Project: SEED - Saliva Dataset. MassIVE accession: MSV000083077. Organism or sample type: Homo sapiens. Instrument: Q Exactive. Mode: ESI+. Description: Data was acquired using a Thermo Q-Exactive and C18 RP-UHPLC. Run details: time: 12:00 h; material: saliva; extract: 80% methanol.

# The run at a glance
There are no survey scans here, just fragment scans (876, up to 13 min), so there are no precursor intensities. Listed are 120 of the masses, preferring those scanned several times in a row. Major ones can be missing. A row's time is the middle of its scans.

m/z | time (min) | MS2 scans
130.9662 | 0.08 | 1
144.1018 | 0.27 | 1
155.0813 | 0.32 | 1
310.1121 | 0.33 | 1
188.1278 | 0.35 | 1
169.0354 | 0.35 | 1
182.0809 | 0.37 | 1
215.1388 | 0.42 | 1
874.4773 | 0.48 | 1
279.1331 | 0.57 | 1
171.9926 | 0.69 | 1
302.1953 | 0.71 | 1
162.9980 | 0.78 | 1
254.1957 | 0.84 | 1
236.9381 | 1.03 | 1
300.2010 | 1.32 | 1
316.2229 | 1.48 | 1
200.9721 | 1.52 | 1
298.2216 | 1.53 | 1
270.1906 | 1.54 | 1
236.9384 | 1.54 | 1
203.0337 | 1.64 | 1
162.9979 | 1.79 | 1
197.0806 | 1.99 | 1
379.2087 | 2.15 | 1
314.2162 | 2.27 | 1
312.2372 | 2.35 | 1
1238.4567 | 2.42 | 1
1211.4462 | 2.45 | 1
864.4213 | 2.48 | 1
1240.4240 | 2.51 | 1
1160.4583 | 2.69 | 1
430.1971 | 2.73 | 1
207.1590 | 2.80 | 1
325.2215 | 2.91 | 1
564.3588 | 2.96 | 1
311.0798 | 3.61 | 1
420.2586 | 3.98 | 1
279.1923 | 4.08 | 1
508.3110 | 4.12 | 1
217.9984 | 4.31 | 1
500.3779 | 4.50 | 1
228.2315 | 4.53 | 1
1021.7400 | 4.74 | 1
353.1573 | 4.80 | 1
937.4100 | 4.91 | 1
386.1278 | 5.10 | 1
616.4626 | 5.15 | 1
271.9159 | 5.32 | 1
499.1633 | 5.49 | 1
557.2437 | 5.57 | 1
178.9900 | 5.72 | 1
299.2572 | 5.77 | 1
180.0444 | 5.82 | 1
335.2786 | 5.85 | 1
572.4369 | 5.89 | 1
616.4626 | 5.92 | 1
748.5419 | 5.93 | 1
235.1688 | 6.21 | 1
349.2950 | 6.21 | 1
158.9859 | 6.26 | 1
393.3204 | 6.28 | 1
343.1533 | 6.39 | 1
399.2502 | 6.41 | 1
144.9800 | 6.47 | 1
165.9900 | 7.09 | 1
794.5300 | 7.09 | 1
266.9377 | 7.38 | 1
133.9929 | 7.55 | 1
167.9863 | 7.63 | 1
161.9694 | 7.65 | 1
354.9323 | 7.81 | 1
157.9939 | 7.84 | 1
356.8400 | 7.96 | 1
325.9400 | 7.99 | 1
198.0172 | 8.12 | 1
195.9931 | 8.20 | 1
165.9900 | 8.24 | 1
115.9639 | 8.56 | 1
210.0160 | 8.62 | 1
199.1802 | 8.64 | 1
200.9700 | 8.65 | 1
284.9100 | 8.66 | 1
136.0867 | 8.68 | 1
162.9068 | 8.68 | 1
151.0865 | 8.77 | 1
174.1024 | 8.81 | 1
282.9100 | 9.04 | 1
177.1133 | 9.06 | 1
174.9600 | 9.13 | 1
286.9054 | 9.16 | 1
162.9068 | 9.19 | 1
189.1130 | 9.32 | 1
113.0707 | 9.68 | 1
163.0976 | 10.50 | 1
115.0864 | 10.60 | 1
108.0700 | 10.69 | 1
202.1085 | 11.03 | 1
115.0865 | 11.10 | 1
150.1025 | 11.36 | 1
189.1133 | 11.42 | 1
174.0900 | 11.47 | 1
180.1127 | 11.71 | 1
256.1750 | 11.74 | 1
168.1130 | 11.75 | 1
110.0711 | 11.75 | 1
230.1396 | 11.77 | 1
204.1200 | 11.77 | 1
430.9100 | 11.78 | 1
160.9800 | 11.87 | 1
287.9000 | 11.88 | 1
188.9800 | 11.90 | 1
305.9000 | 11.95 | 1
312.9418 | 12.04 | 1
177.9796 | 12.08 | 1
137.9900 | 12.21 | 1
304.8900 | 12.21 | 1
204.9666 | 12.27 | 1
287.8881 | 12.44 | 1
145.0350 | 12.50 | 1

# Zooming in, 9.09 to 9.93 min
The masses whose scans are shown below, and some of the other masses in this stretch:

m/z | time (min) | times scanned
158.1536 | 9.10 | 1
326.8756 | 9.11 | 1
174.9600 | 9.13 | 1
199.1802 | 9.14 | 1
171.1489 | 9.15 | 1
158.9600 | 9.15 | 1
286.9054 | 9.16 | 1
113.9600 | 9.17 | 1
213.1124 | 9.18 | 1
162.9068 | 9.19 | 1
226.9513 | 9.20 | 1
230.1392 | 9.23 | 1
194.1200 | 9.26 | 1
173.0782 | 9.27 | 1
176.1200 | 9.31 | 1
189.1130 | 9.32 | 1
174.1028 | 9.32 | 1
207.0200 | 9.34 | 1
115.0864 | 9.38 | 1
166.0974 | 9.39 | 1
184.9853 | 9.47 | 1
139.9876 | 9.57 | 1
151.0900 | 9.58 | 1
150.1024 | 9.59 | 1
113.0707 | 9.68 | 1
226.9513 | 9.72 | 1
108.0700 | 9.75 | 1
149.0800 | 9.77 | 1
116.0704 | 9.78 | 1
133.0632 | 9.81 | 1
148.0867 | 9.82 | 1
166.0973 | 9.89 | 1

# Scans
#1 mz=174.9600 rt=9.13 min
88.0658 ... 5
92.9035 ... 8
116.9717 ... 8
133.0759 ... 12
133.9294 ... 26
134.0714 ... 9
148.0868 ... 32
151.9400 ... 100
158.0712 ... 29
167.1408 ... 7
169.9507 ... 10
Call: Not annotated.

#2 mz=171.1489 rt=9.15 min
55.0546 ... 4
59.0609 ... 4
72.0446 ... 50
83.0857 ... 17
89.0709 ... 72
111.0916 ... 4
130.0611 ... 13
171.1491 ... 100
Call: C9H19N2O+; most likely C9H18N2O as [M+H]+. No structure assigned.
Fragment ions:
  55.0546 = C4H7+
  59.0609 = C2H7N2+
  72.0446 = C3H6NO+ (C6H13N lost)
  83.0857 = C6H11+ (C3H8N2O lost)
  89.0709 = C3H9N2O+ (C6H10 lost)
  111.0916 = C6H11N2+ (C3H8O lost)
  171.1491 = C9H19N2O+ precursor
Structure candidates for C9H18N2O [M+H]+, most likely first:
  3-Cyclohexyl-1,1-dimethylurea, CN(C)C(=O)NC1CCCCC1: 22%
  not listed: 78%

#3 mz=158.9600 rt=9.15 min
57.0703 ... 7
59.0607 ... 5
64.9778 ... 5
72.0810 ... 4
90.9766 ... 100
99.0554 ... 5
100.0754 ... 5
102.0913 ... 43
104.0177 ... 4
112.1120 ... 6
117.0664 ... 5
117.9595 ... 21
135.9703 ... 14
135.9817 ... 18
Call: Likely inorganic or metal-containing ion.

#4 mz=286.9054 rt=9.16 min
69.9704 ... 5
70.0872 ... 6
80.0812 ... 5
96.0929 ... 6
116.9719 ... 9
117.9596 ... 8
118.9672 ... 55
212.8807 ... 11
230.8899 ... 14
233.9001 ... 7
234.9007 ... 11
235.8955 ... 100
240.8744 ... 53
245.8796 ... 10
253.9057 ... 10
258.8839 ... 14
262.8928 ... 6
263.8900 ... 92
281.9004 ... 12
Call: Likely inorganic or metal-containing ion.

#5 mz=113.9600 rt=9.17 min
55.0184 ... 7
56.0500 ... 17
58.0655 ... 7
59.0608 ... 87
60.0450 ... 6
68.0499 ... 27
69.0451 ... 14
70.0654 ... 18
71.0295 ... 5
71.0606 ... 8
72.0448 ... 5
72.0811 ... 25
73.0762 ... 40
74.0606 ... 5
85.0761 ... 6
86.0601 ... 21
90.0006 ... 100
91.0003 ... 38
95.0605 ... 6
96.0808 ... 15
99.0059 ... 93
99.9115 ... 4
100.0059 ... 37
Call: Unknown.

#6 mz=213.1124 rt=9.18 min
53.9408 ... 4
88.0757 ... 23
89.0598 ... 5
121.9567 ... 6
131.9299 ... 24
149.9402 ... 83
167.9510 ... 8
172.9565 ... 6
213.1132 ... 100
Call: Likely inorganic or metal-containing ion.

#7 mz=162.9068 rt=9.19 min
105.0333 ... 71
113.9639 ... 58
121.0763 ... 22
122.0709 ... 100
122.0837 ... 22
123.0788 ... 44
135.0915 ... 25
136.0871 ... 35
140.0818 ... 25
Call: Unknown.

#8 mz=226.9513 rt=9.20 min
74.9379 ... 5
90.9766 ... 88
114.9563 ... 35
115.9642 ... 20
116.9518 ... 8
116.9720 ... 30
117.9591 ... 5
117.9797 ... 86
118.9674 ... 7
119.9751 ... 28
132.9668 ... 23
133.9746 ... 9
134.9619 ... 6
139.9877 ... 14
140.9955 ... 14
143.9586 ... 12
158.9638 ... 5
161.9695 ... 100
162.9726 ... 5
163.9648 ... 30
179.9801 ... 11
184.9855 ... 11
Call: Likely salt cluster ion.

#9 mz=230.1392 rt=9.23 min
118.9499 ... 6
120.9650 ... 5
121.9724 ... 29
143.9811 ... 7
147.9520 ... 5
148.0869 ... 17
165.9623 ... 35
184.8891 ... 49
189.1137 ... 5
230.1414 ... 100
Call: Best ion formula, uncertain: C12H16N5+. A better scan would help confirm this.

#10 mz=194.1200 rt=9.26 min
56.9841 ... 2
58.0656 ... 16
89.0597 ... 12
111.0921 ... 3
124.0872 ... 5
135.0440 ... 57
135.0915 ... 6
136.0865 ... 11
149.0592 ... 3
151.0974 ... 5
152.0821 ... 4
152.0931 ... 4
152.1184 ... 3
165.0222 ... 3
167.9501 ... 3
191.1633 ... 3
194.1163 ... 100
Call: C11H16NO2+; most likely C11H15NO2 as [M+H]+. No structure assigned.
Fragment ions:
  58.0656 = C3H8N+
  135.0440 = C8H7O2+ (C3H9N lost)
  149.0592 = C9H9O2+ (C2H7N lost)
  194.1163 = C11H16NO2+ precursor

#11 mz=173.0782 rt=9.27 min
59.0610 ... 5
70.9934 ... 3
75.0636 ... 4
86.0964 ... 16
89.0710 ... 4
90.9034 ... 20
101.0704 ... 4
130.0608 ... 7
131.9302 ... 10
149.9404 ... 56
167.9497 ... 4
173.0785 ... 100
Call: Likely inorganic or metal-containing ion. A better scan would help confirm this.

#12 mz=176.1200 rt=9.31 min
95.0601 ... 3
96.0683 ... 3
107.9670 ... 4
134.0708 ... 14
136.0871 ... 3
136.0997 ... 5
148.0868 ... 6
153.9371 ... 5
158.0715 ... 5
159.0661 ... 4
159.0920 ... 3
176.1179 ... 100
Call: C10H14N3+; most likely C10H13N3 as [M+H]+. No structure assigned.
Fragment ions:
  95.0601 = C5H7N2+ (C5H7N lost)
  134.0708 = C7H8N3+ (C3H6 lost)
  136.0871 = C7H10N3+ (C3H4 lost)
  136.0997 = C8H12N2+•
  148.0868 = C8H10N3+ (C2H4 lost)
  159.0920 = C10H11N2+ (NH3 lost)
  176.1179 = C10H14N3+ precursor

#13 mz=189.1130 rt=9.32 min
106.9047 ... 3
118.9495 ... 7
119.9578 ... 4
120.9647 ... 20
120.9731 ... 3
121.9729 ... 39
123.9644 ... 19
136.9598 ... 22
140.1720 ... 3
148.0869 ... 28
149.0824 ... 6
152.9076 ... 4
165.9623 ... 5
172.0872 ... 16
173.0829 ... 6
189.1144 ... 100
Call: Likely inorganic or metal-containing ion.

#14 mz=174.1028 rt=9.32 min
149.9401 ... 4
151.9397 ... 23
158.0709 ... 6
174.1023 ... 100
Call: Best ion formula, uncertain: C10H12N3+. A better scan would help confirm this.

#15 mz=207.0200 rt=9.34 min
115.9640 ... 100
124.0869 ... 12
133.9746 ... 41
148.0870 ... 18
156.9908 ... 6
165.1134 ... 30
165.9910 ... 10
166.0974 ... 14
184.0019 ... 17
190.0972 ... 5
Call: Not annotated.

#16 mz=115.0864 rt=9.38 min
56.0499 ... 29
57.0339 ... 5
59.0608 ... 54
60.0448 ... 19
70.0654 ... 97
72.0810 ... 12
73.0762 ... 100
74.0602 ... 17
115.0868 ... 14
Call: C5H11N2O+; most likely C5H10N2O as [M+H]+. No structure assigned.
Fragment ions:
  56.0499 = C3H6N+ (C2H5NO lost)
  57.0339 = C3H5O+ (C2H6N2 lost)
  59.0608 = C2H7N2+ (C3H4O lost)
  60.0448 = C2H6NO+ (C3H5N lost)
  70.0654 = C4H8N+ (CH3NO lost)
  72.0810 = C4H10N+ (HNCO lost)
  73.0762 = C3H9N2+ (C2H2O lost)
  74.0602 = C3H8NO+ (C2H3N lost)
  115.0868 = C5H11N2O+ precursor
Structure candidates for C5H10N2O [M+H]+, most likely first:
  N-ethanimidoyl-N-methylacetamide, CC(=N)N(C)C(C)=O: 10%
  not listed: 90%

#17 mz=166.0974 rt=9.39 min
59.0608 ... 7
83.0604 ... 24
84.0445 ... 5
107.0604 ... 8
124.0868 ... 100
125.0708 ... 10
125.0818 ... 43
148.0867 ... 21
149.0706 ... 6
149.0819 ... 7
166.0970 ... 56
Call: C8H12N3O+; most likely C8H11N3O as [M+H]+. No structure assigned.
Fragment ions:
  59.0608 = C2H7N2+
  83.0604 = C4H7N2+ (C4H5NO lost)
  84.0445 = C4H6NO+ (C4H6N2 lost)
  107.0604 = C6H7N2+ (C2H5NO lost)
  124.0868 = C6H10N3+ (C2H2O lost)
  125.0708 = C6H9N2O+ (C2H3N lost)
  148.0867 = C8H10N3+ (H2O lost)
  149.0706 = C8H9N2O+ (NH3 lost)
  166.0970 = C8H12N3O+ precursor
Structure candidates for C8H11N3O [M+H]+, most likely first:
  N-(2,5-dimethylpyrimidin-4-yl)acetamide, CC(=O)Nc1nc(C)ncc1C (in silico): 9%
  CC(=O)Nc1cnc(C)nc1C (in silico): 4%
  CC(=O)Nc1nc(C)cnc1C (in silico): 4%
  not listed: 83%

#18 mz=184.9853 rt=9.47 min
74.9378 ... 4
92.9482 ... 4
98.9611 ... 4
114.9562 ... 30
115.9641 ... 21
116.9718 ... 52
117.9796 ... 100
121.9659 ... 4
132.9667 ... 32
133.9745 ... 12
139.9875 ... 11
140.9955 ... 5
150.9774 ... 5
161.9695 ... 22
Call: Likely inorganic or metal-containing ion.

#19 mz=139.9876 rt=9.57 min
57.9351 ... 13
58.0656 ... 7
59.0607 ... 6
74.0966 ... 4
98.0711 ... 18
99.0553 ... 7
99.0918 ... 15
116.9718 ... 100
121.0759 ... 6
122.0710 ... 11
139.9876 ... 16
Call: Likely nickel adduct ion: NiC4H6N2+.

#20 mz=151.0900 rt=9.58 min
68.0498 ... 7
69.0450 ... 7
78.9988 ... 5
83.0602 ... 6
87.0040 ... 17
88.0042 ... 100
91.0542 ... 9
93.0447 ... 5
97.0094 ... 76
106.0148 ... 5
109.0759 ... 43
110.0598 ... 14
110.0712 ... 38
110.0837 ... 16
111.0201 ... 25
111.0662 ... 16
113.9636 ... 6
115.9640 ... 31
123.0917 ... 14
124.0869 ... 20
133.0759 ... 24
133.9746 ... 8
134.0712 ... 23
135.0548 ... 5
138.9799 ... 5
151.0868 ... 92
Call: Not annotated.

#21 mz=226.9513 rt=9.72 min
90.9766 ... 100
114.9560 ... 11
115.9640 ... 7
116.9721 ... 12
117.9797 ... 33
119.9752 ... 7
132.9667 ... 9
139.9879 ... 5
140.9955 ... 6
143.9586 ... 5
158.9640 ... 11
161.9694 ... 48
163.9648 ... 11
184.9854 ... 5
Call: Likely salt cluster ion.

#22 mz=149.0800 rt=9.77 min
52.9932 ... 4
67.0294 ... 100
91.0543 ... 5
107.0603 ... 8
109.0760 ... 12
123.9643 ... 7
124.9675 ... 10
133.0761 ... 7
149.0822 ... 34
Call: C7H9N4+; most likely C7H8N4 as [M+H]+. No structure assigned.
Fragment ions:
  67.0294 = C3H3N2+ (C4H6N2 lost)
  107.0603 = C6H7N2+ (CH2N2 lost)
  109.0760 = C6H9N2+ (CN2 lost)
  149.0822 = C7H9N4+ precursor

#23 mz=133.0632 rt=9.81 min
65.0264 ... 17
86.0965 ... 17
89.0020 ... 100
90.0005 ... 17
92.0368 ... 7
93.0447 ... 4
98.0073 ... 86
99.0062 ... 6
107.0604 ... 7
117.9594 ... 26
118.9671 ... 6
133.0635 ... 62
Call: No confident match or formula.

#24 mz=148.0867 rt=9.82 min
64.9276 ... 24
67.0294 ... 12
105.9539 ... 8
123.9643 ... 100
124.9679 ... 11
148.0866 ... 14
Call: Best ion formula, uncertain: C8H10N3+. Possibly formed in the source. Much of the strong signal is not assigned to this ion.

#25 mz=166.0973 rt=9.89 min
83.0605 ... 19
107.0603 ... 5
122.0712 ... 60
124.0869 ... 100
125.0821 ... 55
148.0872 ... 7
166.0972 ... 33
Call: C8H12N3O+; most likely C8H11N3O as [M+H]+. No structure assigned.
Fragment ions:
  83.0605 = C4H7N2+ (C4H5NO lost)
  107.0603 = C6H7N2+ (C2H5NO lost)
  122.0712 = C6H8N3+ (C2H4O lost)
  124.0869 = C6H10N3+ (C2H2O lost)
  148.0872 = C8H10N3+ (H2O lost)
  166.0972 = C8H12N3O+ precursor
Structure candidates for C8H11N3O [M+H]+, most likely first:
  N-[(2-methylpyrimidin-4-yl)methyl]acetamide, CC(=O)NCc1ccnc(C)n1: 5%
  CC(=O)Cc1cnc(C)nc1N (in silico): 5%
  Cc1ncc(CCC=O)c(N)n1 (in silico): 3%
  not listed: 87%

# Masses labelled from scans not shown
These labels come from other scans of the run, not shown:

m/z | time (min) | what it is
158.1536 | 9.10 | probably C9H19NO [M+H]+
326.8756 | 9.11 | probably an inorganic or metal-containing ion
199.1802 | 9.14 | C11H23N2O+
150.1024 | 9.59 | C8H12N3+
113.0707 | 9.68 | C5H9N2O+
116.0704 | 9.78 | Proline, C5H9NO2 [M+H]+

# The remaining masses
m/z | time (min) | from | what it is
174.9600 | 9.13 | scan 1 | unassigned
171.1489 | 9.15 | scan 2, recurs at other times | probably C9H18N2O [M+H]+ (perhaps background, or a peak's tail)
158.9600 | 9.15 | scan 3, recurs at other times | probably an inorganic or metal-containing ion (perhaps background, or a peak's tail)
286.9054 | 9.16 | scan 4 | probably an inorganic or metal-containing ion
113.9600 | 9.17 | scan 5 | unassigned
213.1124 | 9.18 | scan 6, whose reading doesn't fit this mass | unassigned
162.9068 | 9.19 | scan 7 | unassigned
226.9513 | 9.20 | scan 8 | probably a salt cluster ion
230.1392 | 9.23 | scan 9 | tentatively C12H16N5+
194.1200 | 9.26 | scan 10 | probably C11H15NO2 [M+H]+
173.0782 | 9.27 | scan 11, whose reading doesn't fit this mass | unassigned
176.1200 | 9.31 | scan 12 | probably C10H13N3 [M+H]+
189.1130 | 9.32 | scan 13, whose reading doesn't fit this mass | unassigned
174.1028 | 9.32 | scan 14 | tentatively C10H12N3+
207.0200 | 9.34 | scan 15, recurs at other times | unassigned (perhaps background, or a peak's tail)
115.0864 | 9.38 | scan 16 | probably C5H10N2O [M+H]+
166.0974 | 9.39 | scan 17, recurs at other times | probably C8H11N3O [M+H]+ (perhaps background, or a peak's tail)
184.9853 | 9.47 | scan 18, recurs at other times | probably an inorganic or metal-containing ion (perhaps background, or a peak's tail)
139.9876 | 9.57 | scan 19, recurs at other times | probably a nickel adduct ion (perhaps background, or a peak's tail)
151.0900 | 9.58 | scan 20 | unassigned
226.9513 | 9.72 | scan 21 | probably a salt cluster ion
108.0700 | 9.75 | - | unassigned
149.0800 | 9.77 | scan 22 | probably C7H8N4 [M+H]+
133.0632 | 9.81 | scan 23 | unassigned
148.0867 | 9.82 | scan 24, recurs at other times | tentatively C8H10N3+ (the spectrum may be mixed) (perhaps background, or a peak's tail)
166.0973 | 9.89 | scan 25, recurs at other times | probably C8H11N3O [M+H]+ (perhaps background, or a peak's tail)